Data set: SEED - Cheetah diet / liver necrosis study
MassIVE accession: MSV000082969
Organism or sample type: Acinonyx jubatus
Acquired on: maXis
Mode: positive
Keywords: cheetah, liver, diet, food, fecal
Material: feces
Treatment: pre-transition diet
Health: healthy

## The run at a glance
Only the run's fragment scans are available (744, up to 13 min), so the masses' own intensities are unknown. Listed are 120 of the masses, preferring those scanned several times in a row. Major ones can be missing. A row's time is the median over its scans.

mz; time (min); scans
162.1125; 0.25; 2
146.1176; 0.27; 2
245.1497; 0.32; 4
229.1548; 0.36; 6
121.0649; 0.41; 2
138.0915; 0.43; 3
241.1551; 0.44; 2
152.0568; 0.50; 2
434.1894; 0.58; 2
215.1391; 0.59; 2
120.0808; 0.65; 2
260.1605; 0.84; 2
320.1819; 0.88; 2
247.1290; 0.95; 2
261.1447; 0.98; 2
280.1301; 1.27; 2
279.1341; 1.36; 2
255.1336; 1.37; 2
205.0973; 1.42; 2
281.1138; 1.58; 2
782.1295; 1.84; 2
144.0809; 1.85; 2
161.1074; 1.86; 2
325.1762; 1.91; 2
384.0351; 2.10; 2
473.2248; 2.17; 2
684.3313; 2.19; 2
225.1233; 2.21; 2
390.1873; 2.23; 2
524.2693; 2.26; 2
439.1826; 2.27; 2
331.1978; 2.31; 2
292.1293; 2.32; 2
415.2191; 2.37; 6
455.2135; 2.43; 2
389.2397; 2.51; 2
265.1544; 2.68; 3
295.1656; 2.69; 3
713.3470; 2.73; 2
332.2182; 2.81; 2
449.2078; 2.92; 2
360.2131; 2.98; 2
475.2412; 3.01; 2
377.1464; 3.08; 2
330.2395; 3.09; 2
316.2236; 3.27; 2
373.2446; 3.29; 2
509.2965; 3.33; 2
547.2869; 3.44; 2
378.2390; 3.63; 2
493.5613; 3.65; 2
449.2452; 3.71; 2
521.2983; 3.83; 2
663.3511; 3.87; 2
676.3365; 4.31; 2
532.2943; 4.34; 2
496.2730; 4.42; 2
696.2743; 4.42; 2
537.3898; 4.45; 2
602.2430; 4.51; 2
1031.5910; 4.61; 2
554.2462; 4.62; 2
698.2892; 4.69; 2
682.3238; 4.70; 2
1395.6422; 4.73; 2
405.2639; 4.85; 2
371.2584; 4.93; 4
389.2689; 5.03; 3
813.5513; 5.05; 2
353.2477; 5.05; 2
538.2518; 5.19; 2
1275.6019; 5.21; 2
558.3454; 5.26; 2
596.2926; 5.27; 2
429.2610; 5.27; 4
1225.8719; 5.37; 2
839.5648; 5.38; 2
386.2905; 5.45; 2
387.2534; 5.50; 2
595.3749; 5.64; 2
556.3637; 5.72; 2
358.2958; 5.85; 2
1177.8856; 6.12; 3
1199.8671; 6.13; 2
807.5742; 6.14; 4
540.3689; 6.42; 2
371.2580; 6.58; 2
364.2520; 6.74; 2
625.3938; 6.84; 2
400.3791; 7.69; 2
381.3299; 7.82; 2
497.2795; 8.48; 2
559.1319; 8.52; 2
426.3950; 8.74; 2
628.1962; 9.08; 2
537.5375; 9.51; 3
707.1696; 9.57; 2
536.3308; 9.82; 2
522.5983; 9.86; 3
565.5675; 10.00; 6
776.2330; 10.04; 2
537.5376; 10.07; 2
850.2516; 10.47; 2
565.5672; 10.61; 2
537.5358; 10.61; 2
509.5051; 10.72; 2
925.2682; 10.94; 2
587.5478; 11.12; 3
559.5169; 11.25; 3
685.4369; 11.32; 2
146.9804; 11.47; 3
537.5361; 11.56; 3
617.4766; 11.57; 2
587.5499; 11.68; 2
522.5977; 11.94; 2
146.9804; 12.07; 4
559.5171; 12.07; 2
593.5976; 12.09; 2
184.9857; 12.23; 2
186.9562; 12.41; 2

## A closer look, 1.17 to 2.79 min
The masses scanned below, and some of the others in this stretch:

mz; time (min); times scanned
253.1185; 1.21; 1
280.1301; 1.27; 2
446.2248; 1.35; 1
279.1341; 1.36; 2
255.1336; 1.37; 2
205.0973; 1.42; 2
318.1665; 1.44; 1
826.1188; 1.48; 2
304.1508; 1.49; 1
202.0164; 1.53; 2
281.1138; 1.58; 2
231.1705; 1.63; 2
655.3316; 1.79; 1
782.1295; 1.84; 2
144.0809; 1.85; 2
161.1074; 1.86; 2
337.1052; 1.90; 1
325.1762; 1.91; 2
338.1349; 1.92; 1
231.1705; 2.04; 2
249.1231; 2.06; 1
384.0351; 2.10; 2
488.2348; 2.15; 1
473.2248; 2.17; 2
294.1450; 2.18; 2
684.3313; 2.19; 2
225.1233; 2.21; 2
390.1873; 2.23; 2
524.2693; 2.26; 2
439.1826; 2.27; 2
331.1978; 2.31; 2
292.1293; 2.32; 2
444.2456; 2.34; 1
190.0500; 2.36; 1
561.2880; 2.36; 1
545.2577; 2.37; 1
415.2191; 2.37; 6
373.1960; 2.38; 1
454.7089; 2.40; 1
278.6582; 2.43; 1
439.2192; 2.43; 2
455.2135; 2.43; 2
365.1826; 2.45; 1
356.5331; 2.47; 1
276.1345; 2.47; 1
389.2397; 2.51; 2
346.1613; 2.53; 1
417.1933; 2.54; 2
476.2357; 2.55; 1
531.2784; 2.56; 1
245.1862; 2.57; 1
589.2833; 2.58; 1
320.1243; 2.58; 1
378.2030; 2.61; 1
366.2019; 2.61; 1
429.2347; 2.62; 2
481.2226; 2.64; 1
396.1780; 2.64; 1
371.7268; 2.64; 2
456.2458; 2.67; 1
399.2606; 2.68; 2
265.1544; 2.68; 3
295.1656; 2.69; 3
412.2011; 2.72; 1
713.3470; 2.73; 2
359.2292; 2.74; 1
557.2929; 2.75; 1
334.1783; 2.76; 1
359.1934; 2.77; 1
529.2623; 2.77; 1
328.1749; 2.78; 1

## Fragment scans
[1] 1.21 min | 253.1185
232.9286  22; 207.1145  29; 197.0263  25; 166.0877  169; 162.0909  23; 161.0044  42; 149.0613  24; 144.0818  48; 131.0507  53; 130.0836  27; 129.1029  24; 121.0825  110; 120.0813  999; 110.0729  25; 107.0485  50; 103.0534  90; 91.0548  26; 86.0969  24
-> [M+H]+ of C12H16N2O4; a weak lead is Ser-phe, NC(CO)C(=O)NC(Cc1ccccc1)C(=O)O or something close to it. Class: Carboxylic acids and derivatives.
Peak formulas, by exact mass: 144.0818 = C10H10N+ | 120.0813 = C8H10N+ | 107.0485 = C7H7O+ | 103.0534 = C8H7+

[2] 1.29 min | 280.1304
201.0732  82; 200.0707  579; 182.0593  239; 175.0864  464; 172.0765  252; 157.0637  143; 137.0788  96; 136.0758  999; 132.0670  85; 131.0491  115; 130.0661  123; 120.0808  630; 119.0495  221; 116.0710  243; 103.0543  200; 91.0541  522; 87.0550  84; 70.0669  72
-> [M+H]+ of C13H17N3O4; a weak lead is asparaginyl-phenylalanine, NC(=O)CC(N)C(=O)NC(Cc1ccccc1)C(=O)O or something close to it.
Peak formulas, by exact mass: 200.0707 = C12H10NO2+ | 182.0593 = C12H8NO+ | 175.0864 = C10H11N2O+ | 172.0765 = C11H10NO+ | 157.0637 = C9H7N3+• | 136.0758 = C8H10NO+ | 131.0491 = C9H7O+ | 130.0661 = C9H8N+ | 120.0808 = C8H10N+ | 119.0495 = C8H7O+ | 116.0710 = C5H10NO2+ | 103.0543 = C8H7+ | 91.0541 = C7H7+ | 87.0550 = C3H7N2O+

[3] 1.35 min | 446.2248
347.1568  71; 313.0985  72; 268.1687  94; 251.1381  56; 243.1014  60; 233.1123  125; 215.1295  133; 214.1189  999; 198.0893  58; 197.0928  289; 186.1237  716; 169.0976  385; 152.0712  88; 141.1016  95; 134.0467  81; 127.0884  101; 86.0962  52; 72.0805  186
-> Formula candidates: C18H32N5O8+ 0.15. Fragments with one fitting formula: 169.0976 C8H13N2O2+, 152.0712 C8H10NO2+, 134.0467 C5H4N5+, 86.0962 C5H12N+, 72.0805 C4H10N+.

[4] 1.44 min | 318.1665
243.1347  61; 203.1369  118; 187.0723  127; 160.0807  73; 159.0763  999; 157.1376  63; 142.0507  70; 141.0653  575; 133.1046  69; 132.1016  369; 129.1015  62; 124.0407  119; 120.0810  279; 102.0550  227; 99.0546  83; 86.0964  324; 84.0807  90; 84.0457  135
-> [M+H]+ of C13H23N3O6; a weak lead is Gly-Glu-Leu, CC(C)CC(NC(=O)C(CCC(=O)O)NC(=O)CN)C(=O)O or something close to it. Class: Carboxylic acids and derivatives.
Peak formulas, by exact mass: 243.1347 = C11H19N2O4+ (C2H5NO2 lost) | 187.0723 = C7H11N2O4+ | 159.0763 = C6H11N2O3+ | 142.0507 = C6H8NO3+ | 141.0653 = C6H9N2O2+ | 132.1016 = C6H14NO2+ | 129.1015 = C6H13N2O+ | 120.0810 = C8H10N+ | 102.0550 = C4H8NO2+ | 99.0546 = C4H7N2O+ | 86.0964 = C5H12N+ | 84.0807 = C5H10N+
Chance of each structure for C13H23N3O6 [M+H]+: Gly-Glu-Leu, CC(C)CC(NC(=O)C(CCC(=O)O)NC(=O)CN)C(=O)O (0.33) | Gly-Glu-Ile, CCC(C)C(NC(=O)C(CCC(=O)O)NC(=O)CN)C(=O)O (0.09) | none of these (0.58)

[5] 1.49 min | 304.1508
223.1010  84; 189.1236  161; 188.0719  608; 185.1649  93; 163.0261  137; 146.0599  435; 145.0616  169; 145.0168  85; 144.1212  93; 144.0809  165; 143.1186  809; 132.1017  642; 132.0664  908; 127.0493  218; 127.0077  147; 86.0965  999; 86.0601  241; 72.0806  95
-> Best ion formula, uncertain: C12H22N3O6+.
Peak formulas, by exact mass: 189.1236 = C8H17N2O3+ | 185.1649 = C10H21N2O+ | 163.0261 = C8H5NO3+• | 146.0599 = C9H8NO+ | 145.0616 = C5H9N2O3+ | 144.0809 = C10H10N+ | 143.1186 = C7H15N2O+ | 132.1017 = C6H14NO2+ | 132.0664 = C5H10NO3+ | 127.0493 = C5H7N2O2+ | 86.0965 = C5H12N+ | 86.0601 = C4H8NO+ | 72.0806 = C4H10N+
Chance of each structure for C12H21N3O6 [M+H]+: Gly-Asp-Leu, CC(C)CC(NC(=O)C(CC(=O)O)NC(=O)CN)C(=O)O (0.16) | Asp-Gly-Ile, CCC(C)C(NC(=O)CNC(=O)C(N)CC(=O)O)C(=O)O (0.07) | Asp-Gly-Leu, CC(C)CC(NC(=O)CNC(=O)C(N)CC(=O)O)C(=O)O (0.07) | Gly-Leu-Asp, CC(C)CC(NC(=O)CN)C(=O)NC(CC(=O)O)C(=O)O (0.05) | Gly-Asp-Ile, CCC(C)C(NC(=O)C(CC(=O)O)NC(=O)CN)C(=O)O (0.05) | none of these (0.60)

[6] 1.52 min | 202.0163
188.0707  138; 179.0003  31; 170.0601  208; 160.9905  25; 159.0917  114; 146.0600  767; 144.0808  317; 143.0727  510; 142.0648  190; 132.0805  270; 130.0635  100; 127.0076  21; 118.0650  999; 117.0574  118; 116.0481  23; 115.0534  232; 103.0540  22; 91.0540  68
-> No confident match or formula.

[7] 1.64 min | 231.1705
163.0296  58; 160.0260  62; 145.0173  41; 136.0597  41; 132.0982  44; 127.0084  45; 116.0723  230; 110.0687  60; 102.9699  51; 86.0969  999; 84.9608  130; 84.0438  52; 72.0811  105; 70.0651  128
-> Ion C11H23N2O3+, likely [M+H]+ of C11H22N2O3; structure open. Class: Carboxylic acids and derivatives. This scan alone may not settle the call.
Peak formulas, by exact mass: 86.0969 = C5H12N+ | 84.0438 = C4H6NO+ | 72.0811 = C4H10N+ | 70.0651 = C4H8N+

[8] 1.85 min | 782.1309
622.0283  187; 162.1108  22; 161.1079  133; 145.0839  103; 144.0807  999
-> Fragments with one fitting formula: 161.1079 C10H13N2+, 144.0807 C10H10N+.

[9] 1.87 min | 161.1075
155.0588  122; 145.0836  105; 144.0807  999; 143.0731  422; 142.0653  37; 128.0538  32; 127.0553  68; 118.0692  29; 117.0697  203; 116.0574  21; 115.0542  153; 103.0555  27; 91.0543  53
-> [M+H]+ of C10H12N2, probably Tryptamine, NCCc1c[nH]c2ccccc12. Class: Indoles and derivatives.
Peak formulas, by exact mass: 144.0807 = C10H10N+ (NH3 lost) | 143.0731 = C10H9N+• | 117.0697 = C9H9+ (CH4N2 lost) | 115.0542 = C9H7+ (CH6N2 lost) | 91.0543 = C7H7+ (C3H6N2 lost)
Chance of each structure for C10H12N2 [M+H]+: Tryptamine, NCCc1c[nH]c2ccccc12 (0.83) | none of these (0.17)

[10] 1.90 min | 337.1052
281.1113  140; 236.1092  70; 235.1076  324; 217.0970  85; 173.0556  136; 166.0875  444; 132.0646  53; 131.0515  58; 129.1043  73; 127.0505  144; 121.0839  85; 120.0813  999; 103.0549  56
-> Fragments with one fitting formula: 173.0556 C6H9N2O4+, 127.0505 C5H7N2O2+, 120.0813 C8H10N+.

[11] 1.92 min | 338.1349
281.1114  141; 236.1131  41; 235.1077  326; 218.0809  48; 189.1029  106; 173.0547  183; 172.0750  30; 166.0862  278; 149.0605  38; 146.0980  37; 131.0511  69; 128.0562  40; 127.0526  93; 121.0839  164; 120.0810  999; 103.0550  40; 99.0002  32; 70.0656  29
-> [M+H]+ of C15H19N3O6; a weak lead is Gly-Asp-Phe, NCC(=O)NC(CC(=O)O)C(=O)NC(Cc1ccccc1)C(=O)O or something close to it.
Peak formulas, by exact mass: 235.1077 = C12H15N2O3+ | 218.0809 = C12H12NO3+ | 189.1029 = C11H13N2O+ | 166.0862 = C9H12NO2+ | 120.0810 = C8H10N+
Chance of each structure for C15H19N3O6 [M+H]+: Gly-Asp-Phe, NCC(=O)NC(CC(=O)O)C(=O)NC(Cc1ccccc1)C(=O)O (0.37) | none of these (0.63)

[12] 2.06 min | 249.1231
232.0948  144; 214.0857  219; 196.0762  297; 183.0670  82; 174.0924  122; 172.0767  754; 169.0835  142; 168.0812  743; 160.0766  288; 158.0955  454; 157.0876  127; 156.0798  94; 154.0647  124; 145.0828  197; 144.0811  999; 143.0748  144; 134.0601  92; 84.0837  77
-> Losses from the precursor: H2O + NH3 to 214.0857. Fragments with one fitting formula: 144.0811 C10H10N+.

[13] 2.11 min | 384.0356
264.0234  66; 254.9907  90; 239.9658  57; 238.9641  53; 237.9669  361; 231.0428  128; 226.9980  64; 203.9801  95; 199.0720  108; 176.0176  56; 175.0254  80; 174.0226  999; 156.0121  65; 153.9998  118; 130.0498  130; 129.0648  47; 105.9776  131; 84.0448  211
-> Best ion formula, uncertain: C11H18N3O6S3+.
Peak formulas, by exact mass: 237.9669 = C6H8NO3S3+ | 231.0428 = C8H11N2O4S+ | 226.9980 = C5H11N2O2S3+ | 199.0720 = C8H11N2O4+ | 176.0176 = C9H6NOS+ | 174.0226 = C6H8NO3S+ | 156.0121 = C6H6NO2S+ | 153.9998 = C3H8NO2S2+ | 130.0498 = C5H8NO3+ | 84.0448 = C4H6NO+
Chance of each structure for C11H19N3O7S3 [M+H-H2O]+: NC(CCC(=O)NC(CSSSCC(N)C(=O)O)C(=O)O)C(=O)O (in silico) (0.09) | NC(CSSSCC(N)C(=O)NC(CCC(=O)O)C(=O)O)C(=O)O (in silico) (0.08) | none of these (0.83)

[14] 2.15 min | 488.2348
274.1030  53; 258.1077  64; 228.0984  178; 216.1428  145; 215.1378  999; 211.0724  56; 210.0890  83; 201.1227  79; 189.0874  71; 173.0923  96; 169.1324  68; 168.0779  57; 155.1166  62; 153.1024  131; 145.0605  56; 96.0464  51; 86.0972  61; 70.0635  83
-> Ion C20H34N5O9+, likely [M+H]+ of C20H33N5O9; structure open. This scan alone may not settle the call.
Peak formulas, by exact mass: 274.1030 = C10H16N3O6+ | 228.0984 = C9H14N3O4+ | 211.0724 = C9H11N2O4+ | 201.1227 = C9H17N2O3+ | 189.0874 = C7H13N2O4+ | 173.0923 = C7H13N2O3+ | 153.1024 = C8H13N2O+ | 145.0605 = C5H9N2O3+ | 86.0972 = C5H12N+
Chance of each structure for C20H33N5O9 [M+H]+: CC(C)CC(NC(=O)CN)C(=O)N1CC(O)CC1C(=O)NCC(=O)NC(CCC(=O)O)C(=O)O (0.29) | CCC(C)C(NC(=O)CN)C(=O)N1CC(O)CC1C(=O)NCC(=O)NC(CCC(=O)O)C(=O)O (in silico) (0.03) | none of these (0.68)

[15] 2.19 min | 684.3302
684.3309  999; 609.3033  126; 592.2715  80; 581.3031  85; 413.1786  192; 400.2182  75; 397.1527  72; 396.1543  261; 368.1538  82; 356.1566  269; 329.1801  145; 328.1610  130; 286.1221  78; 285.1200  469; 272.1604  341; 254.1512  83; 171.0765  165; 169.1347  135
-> Fragments with one fitting formula: 171.0765 C7H11N2O3+.

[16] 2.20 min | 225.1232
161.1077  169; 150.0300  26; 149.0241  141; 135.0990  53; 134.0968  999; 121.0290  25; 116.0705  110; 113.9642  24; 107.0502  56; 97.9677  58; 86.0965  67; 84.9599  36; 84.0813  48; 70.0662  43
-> Best ion formula, uncertain: C11H17N2O3+.
Peak formulas, by exact mass: 161.1077 = C10H13N2+ (CH2O2 + H2O lost) | 134.0968 = C9H12N+ (C2H5NO3 lost) | 116.0705 = C5H10NO2+ | 107.0502 = C7H7O+ | 86.0965 = C5H12N+ | 84.0813 = C5H10N+ | 70.0662 = C4H8N+

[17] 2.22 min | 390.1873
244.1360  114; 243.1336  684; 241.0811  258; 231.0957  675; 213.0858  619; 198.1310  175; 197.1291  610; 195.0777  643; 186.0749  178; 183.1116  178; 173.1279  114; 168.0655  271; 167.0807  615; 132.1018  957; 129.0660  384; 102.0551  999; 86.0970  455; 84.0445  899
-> [M+H]+ of C16H27N3O8; a weak lead is Glu-Glu-Ile, CCC(C)C(NC(=O)C(CCC(=O)O)NC(=O)C(N)CCC(=O)O)C(=O)O or something close to it.
Peak formulas, by exact mass: 243.1336 = C11H19N2O4+ | 197.1291 = C10H17N2O2+ | 173.1279 = C8H17N2O2+ | 168.0655 = C8H10NO3+ | 167.0807 = C8H11N2O2+ | 132.1018 = C6H14NO2+ | 129.0660 = C5H9N2O2+ | 102.0551 = C4H8NO2+ | 86.0970 = C5H12N+ | 84.0445 = C4H6NO+

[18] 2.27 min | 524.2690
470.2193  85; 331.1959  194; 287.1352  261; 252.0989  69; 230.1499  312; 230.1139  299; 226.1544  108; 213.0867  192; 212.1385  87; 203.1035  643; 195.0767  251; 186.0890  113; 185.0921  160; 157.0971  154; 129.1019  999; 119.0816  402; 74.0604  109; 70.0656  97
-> Fragments with one fitting formula: 157.0971 C7H13N2O2+, 129.1019 C6H13N2O+, 119.0816 C4H11N2O2+, 74.0604 C3H8NO+, 70.0656 C4H8N+.

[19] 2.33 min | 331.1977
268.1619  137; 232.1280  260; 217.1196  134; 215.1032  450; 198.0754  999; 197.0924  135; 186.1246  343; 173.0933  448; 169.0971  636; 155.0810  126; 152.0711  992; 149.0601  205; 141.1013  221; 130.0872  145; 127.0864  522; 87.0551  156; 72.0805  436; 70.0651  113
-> [M+H]+ of C14H26N4O5; a weak lead is Val-Asn-Val, CC(C)C(N)C(=O)NC(CC(N)=O)C(=O)NC(C(=O)O)C(C)C or something close to it. Class: Polypeptides.
Peak formulas, by exact mass: 215.1032 = C9H15N2O4+ | 198.0754 = C9H12NO4+ | 197.0924 = C9H13N2O3+ | 186.1246 = C8H16N3O2+ | 169.0971 = C8H13N2O2+ | 155.0810 = C7H11N2O2+ | 152.0711 = C8H10NO2+ | 149.0601 = C9H9O2+ | 130.0872 = C6H12NO2+ | 127.0864 = C6H11N2O+ | 87.0551 = C3H7N2O+ | 72.0805 = C4H10N+ | 70.0651 = C4H8N+
Chance of each structure for C14H26N4O5 [M+H]+: Val-Asn-Val, CC(C)C(N)C(=O)NC(CC(N)=O)C(=O)NC(C(=O)O)C(C)C (0.36) | none of these (0.64)

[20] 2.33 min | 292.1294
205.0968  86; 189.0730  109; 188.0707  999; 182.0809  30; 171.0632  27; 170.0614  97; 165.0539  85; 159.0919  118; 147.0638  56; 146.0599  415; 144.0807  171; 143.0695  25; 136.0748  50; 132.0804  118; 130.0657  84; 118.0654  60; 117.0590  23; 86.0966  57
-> [M+H]+ of C14H17N3O4; a weak lead is NC(CO)C(=O)NC(Cc1c[nH]c2ccccc12)C(=O)O or something close to it.
Peak formulas, by exact mass: 205.0968 = C11H13N2O2+ (C3H5NO2 lost) | 188.0707 = C11H10NO2+ | 165.0539 = C9H9O3+ | 159.0919 = C10H11N2+ | 146.0599 = C9H8NO+ | 144.0807 = C10H10N+ | 136.0748 = C8H10NO+ | 132.0804 = C9H10N+ | 130.0657 = C9H8N+ | 118.0654 = C8H8N+ | 86.0966 = C5H12N+

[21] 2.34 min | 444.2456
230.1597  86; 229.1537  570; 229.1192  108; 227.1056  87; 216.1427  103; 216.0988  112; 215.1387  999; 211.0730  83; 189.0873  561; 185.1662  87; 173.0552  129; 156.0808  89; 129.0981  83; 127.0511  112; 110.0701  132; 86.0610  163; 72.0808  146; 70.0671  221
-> Best ion formula, uncertain: C19H34N5O7+.
Peak formulas, by exact mass: 229.1192 = C10H17N2O4+ | 216.0988 = C8H14N3O4+ | 215.1387 = C10H19N2O3+ | 189.0873 = C7H13N2O4+ | 173.0552 = C6H9N2O4+ | 156.0808 = C11H10N+ | 127.0511 = C5H7N2O2+ | 86.0610 = C4H8NO+ | 72.0808 = C4H10N+

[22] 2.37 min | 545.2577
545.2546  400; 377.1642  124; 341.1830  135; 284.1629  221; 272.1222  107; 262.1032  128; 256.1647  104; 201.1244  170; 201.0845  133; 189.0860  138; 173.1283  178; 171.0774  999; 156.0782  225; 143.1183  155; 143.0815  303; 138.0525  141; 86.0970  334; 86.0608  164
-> Best ion formula, uncertain: C22H37N6O10+. This scan alone may not settle the call.
Peak formulas, by exact mass: 545.2546 = C22H37N6O10+ (precursor) | 377.1642 = C9H25N6O10+ | 341.1830 = C15H25N4O5+ | 262.1032 = C9H16N3O6+ | 256.1647 = C10H20N6O2+• | 201.1244 = C9H17N2O3+ | 173.1283 = C8H17N2O2+ | 171.0774 = C7H11N2O3+ | 143.1183 = C7H15N2O+ | 143.0815 = C6H11N2O2+ | 86.0970 = C5H12N+ | 86.0608 = C4H8NO+

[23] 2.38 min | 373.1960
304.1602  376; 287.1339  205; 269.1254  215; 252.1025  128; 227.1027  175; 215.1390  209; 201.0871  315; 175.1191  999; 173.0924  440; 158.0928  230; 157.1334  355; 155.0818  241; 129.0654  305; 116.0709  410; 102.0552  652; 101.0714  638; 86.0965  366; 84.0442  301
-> Fragments with one fitting formula: 173.0924 C7H13N2O3+, 158.0928 C6H12N3O2+, 157.1334 C8H17N2O+, 155.0818 C7H11N2O2+, 116.0709 C5H10NO2+, 102.0552 C4H8NO2+, 101.0714 C4H9N2O+, 86.0965 C5H12N+, 84.0442 C4H6NO+.

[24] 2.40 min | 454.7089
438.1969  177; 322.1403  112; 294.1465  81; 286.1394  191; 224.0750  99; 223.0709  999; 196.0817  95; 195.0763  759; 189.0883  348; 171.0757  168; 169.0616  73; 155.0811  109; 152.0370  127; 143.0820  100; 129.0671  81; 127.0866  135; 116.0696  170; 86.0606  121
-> Fragments with one fitting formula: 143.0820 C6H11N2O2+, 127.0866 C6H11N2O+, 86.0606 C4H8NO+.

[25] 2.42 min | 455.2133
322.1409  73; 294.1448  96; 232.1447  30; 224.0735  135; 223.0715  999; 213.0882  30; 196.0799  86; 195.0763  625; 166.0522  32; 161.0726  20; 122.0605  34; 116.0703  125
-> Best ion formula, uncertain: C20H31N4O8+. This spectrum alone may not be enough to confirm it.
Peak formulas, by exact mass: 322.1409 = C15H20N3O5+ | 294.1448 = C14H20N3O4+ | 223.0715 = C10H11N2O4+ | 195.0763 = C9H11N2O3+ | 116.0703 = C5H10NO2+

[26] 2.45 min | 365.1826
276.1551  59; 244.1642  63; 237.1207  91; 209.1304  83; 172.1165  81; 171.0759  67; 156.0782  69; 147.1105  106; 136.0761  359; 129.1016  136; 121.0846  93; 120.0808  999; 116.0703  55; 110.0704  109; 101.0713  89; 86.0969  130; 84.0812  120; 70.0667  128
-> Fragments with one fitting formula: 136.0761 C8H10NO+, 120.0808 C8H10N+, 116.0703 C5H10NO2+, 101.0713 C4H9N2O+, 86.0969 C5H12N+, 84.0812 C5H10N+.

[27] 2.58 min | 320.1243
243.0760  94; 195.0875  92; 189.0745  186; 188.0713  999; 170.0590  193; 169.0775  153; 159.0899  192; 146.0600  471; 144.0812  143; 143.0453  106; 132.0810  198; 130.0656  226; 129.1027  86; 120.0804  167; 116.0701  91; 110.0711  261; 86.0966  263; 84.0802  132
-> [M+H]+ of C15H17N3O5; a weak lead is aspartyltryptophan, NC(CC(=O)O)C(=O)NC(Cc1c[nH]c2ccccc12)C(=O)O or something close to it. Class: Carboxylic acids and derivatives.
Peak formulas, by exact mass: 243.0760 = C13H11N2O3+ (C2H7NO2 lost) | 188.0713 = C11H10NO2+ | 146.0600 = C9H8NO+ | 144.0812 = C10H10N+ | 143.0453 = C5H7N2O3+ | 132.0810 = C9H10N+ | 130.0656 = C9H8N+ | 129.1027 = C6H13N2O+ | 120.0804 = C8H10N+ | 116.0701 = C5H10NO2+ | 110.0711 = C5H8N3+ | 86.0966 = C5H12N+ | 84.0802 = C5H10N+

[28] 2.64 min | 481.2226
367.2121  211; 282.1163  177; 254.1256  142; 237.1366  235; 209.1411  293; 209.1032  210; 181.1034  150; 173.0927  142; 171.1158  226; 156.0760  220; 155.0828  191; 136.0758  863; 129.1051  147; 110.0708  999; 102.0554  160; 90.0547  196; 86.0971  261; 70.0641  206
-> Fragments with one fitting formula: 173.0927 C7H13N2O3+, 136.0758 C8H10NO+, 102.0554 C4H8NO2+, 90.0547 C3H8NO2+.

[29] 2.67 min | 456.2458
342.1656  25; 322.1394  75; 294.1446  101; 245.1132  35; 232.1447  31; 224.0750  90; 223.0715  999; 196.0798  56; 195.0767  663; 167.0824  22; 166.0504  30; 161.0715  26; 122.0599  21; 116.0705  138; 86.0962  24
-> Best ion formula, uncertain: C20H34N5O7+. Another ion of the same compound would help confirm this.
Peak formulas, by exact mass: 322.1394 = C15H20N3O5+ | 294.1446 = C14H20N3O4+ | 223.0715 = C10H11N2O4+ | 195.0767 = C9H11N2O3+ | 116.0705 = C5H10NO2+

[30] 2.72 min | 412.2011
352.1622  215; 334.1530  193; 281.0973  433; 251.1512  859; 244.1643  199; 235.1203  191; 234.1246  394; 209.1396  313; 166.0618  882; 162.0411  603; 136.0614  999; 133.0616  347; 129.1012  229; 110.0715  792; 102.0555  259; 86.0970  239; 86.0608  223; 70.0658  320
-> Losses from the precursor: C6H6 to 334.1530. Fragments with one fitting formula: 162.0411 C6H4N5O+, 136.0614 C5H6N5+, 110.0715 C5H8N3+, 102.0555 C4H8NO2+.

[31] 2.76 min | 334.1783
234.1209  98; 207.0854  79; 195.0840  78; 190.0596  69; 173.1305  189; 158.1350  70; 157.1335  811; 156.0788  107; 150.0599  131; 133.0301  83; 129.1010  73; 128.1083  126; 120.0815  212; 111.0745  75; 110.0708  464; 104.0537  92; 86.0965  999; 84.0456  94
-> Fragments with one fitting formula: 157.1335 C8H17N2O+, 86.0965 C5H12N+.

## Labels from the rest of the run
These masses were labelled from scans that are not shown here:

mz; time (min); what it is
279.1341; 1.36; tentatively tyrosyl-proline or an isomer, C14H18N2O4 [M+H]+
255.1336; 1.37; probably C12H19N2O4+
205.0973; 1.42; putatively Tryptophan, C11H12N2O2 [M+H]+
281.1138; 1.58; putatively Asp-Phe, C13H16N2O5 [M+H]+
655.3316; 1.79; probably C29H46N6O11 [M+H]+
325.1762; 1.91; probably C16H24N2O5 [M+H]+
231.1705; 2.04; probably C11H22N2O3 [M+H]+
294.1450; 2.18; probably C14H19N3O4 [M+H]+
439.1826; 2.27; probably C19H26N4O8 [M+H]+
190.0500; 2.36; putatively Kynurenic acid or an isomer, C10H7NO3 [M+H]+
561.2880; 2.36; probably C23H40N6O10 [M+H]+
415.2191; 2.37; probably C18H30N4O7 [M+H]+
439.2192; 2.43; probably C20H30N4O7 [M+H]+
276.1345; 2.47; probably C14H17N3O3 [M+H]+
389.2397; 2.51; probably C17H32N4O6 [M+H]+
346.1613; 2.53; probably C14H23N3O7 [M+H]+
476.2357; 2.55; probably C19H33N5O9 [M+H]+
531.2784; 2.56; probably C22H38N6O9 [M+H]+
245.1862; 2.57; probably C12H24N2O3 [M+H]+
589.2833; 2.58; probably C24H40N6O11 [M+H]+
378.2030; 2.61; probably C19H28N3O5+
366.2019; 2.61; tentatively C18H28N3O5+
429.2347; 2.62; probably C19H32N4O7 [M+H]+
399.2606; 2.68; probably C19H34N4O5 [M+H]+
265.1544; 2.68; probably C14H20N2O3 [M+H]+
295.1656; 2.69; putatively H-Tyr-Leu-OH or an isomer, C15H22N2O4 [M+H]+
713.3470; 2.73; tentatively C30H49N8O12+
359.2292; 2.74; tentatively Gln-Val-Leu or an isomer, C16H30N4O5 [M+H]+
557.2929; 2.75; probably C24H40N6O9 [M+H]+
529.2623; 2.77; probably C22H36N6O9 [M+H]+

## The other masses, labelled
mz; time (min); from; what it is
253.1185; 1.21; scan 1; tentatively Ser-phe or an isomer, C12H16N2O4 [M+H]+
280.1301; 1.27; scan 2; tentatively asparaginyl-phenylalanine or an isomer, C13H17N3O4 [M+H]+
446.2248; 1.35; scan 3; not assigned
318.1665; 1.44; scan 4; tentatively Gly-Glu-Leu or an isomer, C13H23N3O6 [M+H]+
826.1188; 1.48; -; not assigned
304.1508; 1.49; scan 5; tentatively C12H22N3O6+
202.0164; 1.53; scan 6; not assigned
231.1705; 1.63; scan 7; probably C11H22N2O3 [M+H]+
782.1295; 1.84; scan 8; not assigned
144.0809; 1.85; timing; probably [M+H-NH3]+ of the molecule that gives 161.1074 (likely Tryptamine)
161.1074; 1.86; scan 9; likely Tryptamine, C10H12N2 [M+H]+
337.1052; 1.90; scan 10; not assigned
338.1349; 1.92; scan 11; tentatively Gly-Asp-Phe or an isomer, C15H19N3O6 [M+H]+
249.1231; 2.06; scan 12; not assigned
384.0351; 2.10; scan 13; tentatively C11H18N3O6S3+
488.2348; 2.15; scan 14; probably C20H33N5O9 [M+H]+
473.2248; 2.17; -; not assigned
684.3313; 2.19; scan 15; not assigned
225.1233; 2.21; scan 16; tentatively C11H17N2O3+
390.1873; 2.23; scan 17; tentatively Glu-Glu-Ile or an isomer, C16H27N3O8 [M+H]+
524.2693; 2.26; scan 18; not assigned
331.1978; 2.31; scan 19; tentatively Val-Asn-Val or an isomer, C14H26N4O5 [M+H]+
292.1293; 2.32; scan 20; tentatively NC(CO)C(=O)NC(Cc1c[nH]c2ccccc12)C(=O)O or an isomer, C14H17N3O4 [M+H]+
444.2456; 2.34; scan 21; tentatively C19H34N5O7+
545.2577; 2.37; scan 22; tentatively C22H37N6O10+
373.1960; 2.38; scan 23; not assigned
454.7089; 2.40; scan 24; not assigned
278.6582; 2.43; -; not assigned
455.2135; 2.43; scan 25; tentatively C20H31N4O8+
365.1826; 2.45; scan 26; not assigned
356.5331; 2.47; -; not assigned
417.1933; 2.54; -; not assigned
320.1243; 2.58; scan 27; tentatively aspartyltryptophan or an isomer, C15H17N3O5 [M+H]+
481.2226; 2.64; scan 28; not assigned
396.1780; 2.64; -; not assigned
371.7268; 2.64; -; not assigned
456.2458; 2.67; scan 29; tentatively C20H34N5O7+
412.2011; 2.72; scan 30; not assigned
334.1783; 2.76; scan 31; not assigned
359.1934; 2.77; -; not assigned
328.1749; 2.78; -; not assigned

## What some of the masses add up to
- At 1.86 min, 2 masses probably come from one molecule, likely Tryptamine (C10H12N2): 161.1074 [M+H]+ and 144.0809 [M+H-NH3]+.